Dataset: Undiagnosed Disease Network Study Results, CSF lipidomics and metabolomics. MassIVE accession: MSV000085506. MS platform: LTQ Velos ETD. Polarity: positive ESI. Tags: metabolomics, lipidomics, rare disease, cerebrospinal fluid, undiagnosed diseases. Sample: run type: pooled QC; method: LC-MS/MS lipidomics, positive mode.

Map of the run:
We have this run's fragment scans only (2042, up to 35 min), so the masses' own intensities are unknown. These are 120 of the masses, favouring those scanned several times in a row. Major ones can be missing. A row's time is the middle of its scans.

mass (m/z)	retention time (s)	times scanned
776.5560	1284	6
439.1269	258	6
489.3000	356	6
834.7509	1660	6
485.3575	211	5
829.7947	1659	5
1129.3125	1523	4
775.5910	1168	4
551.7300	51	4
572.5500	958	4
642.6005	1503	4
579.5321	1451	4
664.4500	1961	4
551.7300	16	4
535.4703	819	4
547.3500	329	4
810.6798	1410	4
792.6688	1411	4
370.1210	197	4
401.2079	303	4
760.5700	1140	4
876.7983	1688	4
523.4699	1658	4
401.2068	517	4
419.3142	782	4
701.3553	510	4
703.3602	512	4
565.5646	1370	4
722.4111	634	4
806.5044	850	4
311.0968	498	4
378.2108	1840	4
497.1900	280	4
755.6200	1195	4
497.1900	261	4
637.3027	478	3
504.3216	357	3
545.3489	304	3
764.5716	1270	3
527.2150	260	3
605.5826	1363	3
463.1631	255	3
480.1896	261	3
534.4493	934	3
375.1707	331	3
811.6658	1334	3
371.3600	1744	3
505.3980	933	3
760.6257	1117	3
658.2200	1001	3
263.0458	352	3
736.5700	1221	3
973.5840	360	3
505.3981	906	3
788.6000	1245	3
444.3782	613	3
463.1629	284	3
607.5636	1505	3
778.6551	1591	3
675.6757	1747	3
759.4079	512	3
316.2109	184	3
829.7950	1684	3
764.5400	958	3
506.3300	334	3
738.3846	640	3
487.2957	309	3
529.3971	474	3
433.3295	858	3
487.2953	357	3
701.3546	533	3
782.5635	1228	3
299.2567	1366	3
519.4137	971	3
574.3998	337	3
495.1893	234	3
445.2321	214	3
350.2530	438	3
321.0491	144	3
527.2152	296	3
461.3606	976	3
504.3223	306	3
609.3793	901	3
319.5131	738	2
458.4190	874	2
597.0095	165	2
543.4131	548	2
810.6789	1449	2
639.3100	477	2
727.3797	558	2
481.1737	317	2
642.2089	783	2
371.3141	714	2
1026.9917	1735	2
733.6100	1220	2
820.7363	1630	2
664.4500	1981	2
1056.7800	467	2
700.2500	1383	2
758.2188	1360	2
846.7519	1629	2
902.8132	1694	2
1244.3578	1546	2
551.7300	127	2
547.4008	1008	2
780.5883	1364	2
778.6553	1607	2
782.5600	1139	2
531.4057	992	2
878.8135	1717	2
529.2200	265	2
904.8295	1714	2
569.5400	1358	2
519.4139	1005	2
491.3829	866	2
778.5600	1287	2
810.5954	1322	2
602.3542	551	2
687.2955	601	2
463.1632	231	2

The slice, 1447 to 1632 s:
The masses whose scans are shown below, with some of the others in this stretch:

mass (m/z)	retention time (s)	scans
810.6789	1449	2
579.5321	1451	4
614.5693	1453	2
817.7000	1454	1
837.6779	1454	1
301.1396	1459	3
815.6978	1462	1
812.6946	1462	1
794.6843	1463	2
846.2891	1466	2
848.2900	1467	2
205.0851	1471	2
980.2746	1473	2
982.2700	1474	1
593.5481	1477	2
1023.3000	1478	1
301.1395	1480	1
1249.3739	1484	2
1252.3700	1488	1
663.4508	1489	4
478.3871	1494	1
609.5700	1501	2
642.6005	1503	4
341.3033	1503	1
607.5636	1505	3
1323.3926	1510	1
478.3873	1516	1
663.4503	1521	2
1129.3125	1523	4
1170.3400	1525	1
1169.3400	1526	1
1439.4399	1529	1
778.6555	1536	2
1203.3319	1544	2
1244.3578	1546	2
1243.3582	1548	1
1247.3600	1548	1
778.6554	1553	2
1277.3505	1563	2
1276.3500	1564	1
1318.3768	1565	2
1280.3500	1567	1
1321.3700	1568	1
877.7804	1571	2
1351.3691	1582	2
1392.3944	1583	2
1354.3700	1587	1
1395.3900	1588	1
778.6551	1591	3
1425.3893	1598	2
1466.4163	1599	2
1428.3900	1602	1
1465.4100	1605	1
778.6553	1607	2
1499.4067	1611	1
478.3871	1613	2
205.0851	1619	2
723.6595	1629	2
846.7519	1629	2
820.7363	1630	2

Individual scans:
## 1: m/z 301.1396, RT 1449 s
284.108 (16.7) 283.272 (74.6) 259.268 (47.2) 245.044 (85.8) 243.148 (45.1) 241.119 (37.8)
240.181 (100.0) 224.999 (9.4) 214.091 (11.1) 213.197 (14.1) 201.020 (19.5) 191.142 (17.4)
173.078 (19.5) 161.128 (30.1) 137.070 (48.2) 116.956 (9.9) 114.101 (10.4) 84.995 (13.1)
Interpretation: Best ion formula, uncertain: C16H22NaO4+. A better scan would help confirm this.

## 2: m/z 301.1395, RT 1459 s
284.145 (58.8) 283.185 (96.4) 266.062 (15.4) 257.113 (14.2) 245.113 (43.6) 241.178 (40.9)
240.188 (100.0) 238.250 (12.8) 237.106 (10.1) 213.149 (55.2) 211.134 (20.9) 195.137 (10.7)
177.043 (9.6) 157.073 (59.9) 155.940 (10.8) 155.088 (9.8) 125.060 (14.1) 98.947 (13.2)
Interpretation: Best ion formula, uncertain: C16H22NaO4+. A better scan would help confirm this.

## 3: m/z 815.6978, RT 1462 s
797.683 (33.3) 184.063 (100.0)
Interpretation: The ion is C47H96N2O6P+. A better scan would help confirm this.

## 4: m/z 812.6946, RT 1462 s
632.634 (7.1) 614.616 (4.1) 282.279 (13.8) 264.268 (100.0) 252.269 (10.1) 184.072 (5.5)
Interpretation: Lipid: HexCer 18:1;O2/24:0 (C48H93NO8, [M+H]+).
Peak formulas, by exact mass: m/z 252.269 C17H34N+ | m/z 264.268 C18H34N+ | m/z 282.279 C18H36NO+ | m/z 632.634 C42H82NO2+

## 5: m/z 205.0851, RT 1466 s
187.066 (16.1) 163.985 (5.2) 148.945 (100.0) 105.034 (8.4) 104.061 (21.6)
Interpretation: Best ion formula, uncertain: C12H13O3+. Some main peaks are unassigned, so the spectrum may be mixed.

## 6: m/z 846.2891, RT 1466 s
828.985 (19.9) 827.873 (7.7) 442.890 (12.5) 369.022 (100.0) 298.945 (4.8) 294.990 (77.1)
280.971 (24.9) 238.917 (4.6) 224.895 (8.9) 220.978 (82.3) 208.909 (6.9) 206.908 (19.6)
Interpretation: Reads as siloxane background ion. A better scan would help confirm this.

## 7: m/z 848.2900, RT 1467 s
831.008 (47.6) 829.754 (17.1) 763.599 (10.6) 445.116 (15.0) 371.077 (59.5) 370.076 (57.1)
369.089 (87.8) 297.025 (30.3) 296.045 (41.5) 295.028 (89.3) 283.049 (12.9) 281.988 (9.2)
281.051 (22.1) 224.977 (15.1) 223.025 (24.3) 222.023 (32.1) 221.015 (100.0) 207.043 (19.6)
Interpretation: Reads as siloxane background ion. A better scan would help confirm this.

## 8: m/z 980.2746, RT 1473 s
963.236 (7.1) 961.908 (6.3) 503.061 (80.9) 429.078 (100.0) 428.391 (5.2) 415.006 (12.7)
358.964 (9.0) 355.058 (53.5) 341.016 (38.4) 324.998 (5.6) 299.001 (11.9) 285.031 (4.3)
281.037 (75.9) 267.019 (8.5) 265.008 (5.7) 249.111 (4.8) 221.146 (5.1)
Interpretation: Reads as siloxane background ion. A better scan would help confirm this.

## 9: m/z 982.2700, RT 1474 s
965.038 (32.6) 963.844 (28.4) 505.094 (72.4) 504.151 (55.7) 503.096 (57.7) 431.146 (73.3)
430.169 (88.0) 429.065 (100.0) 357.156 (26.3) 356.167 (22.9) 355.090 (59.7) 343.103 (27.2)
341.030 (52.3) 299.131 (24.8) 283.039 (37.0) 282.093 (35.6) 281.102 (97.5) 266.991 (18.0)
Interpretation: Reads as siloxane background ion. A better scan would help confirm this.

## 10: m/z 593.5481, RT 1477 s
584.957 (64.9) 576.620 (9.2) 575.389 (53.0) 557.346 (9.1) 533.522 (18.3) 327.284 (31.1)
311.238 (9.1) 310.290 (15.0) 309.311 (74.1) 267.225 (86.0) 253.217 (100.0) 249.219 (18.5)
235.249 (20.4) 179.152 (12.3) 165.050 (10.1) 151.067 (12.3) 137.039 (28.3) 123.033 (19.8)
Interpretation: Best ion formula, uncertain: C38H73O4+. A better scan would help confirm this.

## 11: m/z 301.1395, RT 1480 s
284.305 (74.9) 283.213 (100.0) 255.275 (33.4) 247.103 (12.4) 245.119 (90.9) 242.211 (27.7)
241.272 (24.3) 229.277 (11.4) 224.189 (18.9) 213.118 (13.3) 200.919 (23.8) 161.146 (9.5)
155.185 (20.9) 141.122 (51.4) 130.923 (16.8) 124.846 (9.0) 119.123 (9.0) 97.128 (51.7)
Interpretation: Best ion formula, uncertain: C16H22NaO4+. A better scan would help confirm this.

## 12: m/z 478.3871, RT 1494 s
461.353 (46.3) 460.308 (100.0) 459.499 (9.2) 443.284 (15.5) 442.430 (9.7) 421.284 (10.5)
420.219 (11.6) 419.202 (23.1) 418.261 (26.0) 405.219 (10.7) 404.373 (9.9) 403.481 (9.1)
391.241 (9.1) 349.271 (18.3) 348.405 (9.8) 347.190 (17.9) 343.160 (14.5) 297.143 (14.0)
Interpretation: Best ion formula, uncertain: C29H52NO4+. Some main peaks are unassigned, so the spectrum may be mixed.

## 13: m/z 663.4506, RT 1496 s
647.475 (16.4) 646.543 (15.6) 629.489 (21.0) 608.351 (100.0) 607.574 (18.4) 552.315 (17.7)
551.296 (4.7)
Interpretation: The ion is C42H64O4P+. A better scan would help confirm this. Some main peaks are unassigned, so the spectrum may be mixed.

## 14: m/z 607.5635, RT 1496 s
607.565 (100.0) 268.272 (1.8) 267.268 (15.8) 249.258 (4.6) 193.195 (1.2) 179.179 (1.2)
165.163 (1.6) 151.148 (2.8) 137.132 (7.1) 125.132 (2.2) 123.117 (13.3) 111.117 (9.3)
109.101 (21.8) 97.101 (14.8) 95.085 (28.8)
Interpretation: The ion is C39H75O4+.
Peak formulas, by exact mass: m/z 95.085 C7H11+ | m/z 97.101 C7H13+ | m/z 109.101 C8H13+ | m/z 111.117 C8H15+ | m/z 123.117 C9H15+ | m/z 125.132 C9H17+ | m/z 137.132 C10H17+ | m/z 151.148 C11H19+ | m/z 165.163 C12H21+ | m/z 179.179 C13H23+ | m/z 193.195 C14H25+ | m/z 249.258 C18H33+ | m/z 267.268 C18H35O+ | m/z 607.565 C39H75O4+ precursor

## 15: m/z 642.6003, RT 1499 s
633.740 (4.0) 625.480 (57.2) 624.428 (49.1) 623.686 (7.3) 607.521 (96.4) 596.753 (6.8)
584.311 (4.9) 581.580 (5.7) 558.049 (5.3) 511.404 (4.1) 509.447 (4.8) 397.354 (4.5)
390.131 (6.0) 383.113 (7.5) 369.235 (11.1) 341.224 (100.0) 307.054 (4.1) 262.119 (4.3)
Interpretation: Best ion formula, uncertain: C39H80NO5+.

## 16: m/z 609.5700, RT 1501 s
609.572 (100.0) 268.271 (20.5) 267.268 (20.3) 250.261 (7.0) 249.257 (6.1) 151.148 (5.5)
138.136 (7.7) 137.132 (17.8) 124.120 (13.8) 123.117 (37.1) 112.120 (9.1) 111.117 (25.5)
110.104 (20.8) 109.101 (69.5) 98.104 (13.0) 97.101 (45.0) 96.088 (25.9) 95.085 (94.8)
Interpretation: Candidate ion formulas, none certain: C41H73N2O+, score 0.16. By mass alone: 151.148 C11H19+, 137.132 C10H17+, 123.117 C9H15+, 111.117 C8H15+, 109.101 C8H13+, 97.101 C7H13+, 95.085 C7H11+.

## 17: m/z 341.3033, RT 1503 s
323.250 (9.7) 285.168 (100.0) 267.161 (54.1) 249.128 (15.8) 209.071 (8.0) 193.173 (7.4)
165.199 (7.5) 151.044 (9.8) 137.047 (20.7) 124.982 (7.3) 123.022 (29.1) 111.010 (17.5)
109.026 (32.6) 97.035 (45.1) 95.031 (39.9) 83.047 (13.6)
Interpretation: The ion is C21H41O3+. A better scan would help confirm this. Some main peaks are unassigned, so the spectrum may be mixed.

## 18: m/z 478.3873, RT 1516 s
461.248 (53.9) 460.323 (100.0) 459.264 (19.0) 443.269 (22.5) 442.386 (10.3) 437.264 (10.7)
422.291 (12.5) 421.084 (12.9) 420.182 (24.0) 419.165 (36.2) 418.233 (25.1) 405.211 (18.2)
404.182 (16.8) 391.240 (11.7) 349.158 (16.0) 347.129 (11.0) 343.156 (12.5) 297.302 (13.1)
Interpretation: Best ion formula, uncertain: C29H52NO4+. A better scan would help confirm this. Some main peaks are unassigned, so the spectrum may be mixed.

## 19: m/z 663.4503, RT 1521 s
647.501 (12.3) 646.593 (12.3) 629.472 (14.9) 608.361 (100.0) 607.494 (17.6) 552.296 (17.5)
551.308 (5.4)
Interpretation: The ion is C42H64O4P+. A better scan would help confirm this. Some main peaks are unassigned, so the spectrum may be mixed.

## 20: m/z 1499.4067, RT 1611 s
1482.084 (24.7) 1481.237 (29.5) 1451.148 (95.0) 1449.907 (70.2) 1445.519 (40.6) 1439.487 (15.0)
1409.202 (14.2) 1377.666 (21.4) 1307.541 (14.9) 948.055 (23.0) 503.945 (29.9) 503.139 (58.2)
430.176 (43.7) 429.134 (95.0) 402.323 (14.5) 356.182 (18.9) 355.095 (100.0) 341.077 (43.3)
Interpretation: Reads as siloxane background ion. A better scan would help confirm this.

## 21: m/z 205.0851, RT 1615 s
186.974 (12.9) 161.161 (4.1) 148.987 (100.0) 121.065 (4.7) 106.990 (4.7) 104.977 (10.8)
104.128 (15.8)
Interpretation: The ion is C12H13O3+. A better scan would help confirm this. Some main peaks are unassigned, so the spectrum may be mixed.

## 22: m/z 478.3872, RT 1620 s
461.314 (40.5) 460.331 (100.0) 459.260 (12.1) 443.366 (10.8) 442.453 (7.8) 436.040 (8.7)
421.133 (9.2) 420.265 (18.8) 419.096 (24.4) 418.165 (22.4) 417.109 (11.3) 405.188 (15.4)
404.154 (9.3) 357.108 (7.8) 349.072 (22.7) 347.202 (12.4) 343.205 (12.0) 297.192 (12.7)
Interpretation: Best ion formula, uncertain: C29H52NO4+. Some main peaks are unassigned, so the spectrum may be mixed.

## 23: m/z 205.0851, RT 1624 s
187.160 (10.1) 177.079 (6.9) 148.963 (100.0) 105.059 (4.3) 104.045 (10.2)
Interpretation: Best ion formula, uncertain: C12H13O3+. A better scan would help confirm this. Some main peaks are unassigned, so the spectrum may be mixed.

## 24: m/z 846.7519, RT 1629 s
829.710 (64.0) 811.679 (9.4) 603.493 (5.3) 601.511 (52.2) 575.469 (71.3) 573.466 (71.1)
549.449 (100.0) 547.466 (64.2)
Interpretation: Best ion formula, uncertain: C53H100NO6+.

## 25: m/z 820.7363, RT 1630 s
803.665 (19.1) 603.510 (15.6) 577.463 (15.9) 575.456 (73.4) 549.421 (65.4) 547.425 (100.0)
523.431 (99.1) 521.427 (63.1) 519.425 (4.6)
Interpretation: Best ion formula, uncertain: C51H98NO6+. Some main peaks are unassigned, so the spectrum may be mixed.

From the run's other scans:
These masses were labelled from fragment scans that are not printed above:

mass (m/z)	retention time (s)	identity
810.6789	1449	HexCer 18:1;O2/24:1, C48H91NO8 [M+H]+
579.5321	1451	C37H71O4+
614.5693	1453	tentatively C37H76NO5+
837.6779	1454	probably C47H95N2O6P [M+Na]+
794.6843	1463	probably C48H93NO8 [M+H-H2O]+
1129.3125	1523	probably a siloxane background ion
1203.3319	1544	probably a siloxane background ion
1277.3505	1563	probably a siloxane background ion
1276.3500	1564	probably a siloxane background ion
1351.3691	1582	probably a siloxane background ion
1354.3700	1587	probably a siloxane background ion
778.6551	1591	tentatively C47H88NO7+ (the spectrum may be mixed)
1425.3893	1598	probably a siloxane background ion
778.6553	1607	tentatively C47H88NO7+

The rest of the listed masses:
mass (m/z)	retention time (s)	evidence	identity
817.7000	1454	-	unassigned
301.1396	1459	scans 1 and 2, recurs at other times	tentatively C16H22NaO4+ (perhaps background, or a peak's tail)
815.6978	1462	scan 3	probably C47H96N2O6P+
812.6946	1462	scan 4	HexCer 18:1;O2/24:0, C48H93NO8 [M+H]+
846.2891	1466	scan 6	probably a siloxane background ion
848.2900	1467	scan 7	probably a siloxane background ion
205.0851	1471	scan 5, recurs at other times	tentatively C12H13O3+ (the spectrum may be mixed) (perhaps background, or a peak's tail)
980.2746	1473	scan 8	probably a siloxane background ion
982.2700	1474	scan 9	probably a siloxane background ion
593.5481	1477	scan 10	tentatively C38H73O4+
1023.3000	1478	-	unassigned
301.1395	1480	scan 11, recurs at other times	tentatively C16H22NaO4+ (perhaps background, or a peak's tail)
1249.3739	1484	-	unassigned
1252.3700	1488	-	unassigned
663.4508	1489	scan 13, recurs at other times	probably C42H64O4P+ (the spectrum may be mixed) (perhaps background, or a peak's tail)
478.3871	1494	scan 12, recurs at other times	tentatively C29H52NO4+ (the spectrum may be mixed) (perhaps background, or a peak's tail)
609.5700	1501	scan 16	unassigned
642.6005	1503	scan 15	tentatively C39H80NO5+
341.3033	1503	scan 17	probably C21H41O3+ (the spectrum may be mixed)
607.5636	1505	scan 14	C39H75O4+
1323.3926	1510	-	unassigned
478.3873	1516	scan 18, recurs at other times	tentatively C29H52NO4+ (the spectrum may be mixed) (perhaps background, or a peak's tail)
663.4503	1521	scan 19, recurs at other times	probably C42H64O4P+ (the spectrum may be mixed) (perhaps background, or a peak's tail)
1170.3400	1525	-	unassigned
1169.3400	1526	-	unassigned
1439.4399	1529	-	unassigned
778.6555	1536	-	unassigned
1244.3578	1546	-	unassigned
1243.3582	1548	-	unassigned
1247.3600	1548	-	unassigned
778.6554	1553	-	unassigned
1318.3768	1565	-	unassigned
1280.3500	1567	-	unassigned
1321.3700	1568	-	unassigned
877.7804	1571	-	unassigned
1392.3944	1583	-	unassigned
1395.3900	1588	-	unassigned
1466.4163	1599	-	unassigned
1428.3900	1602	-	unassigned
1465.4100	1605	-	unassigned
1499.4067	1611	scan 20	probably a siloxane background ion
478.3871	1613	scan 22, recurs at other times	tentatively C29H52NO4+ (the spectrum may be mixed) (perhaps background, or a peak's tail)
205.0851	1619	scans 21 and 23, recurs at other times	probably C12H13O3+ (the spectrum may be mixed) (perhaps background, or a peak's tail)
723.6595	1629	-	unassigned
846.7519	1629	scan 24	tentatively C53H100NO6+
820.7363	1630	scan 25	tentatively C51H98NO6+ (the spectrum may be mixed)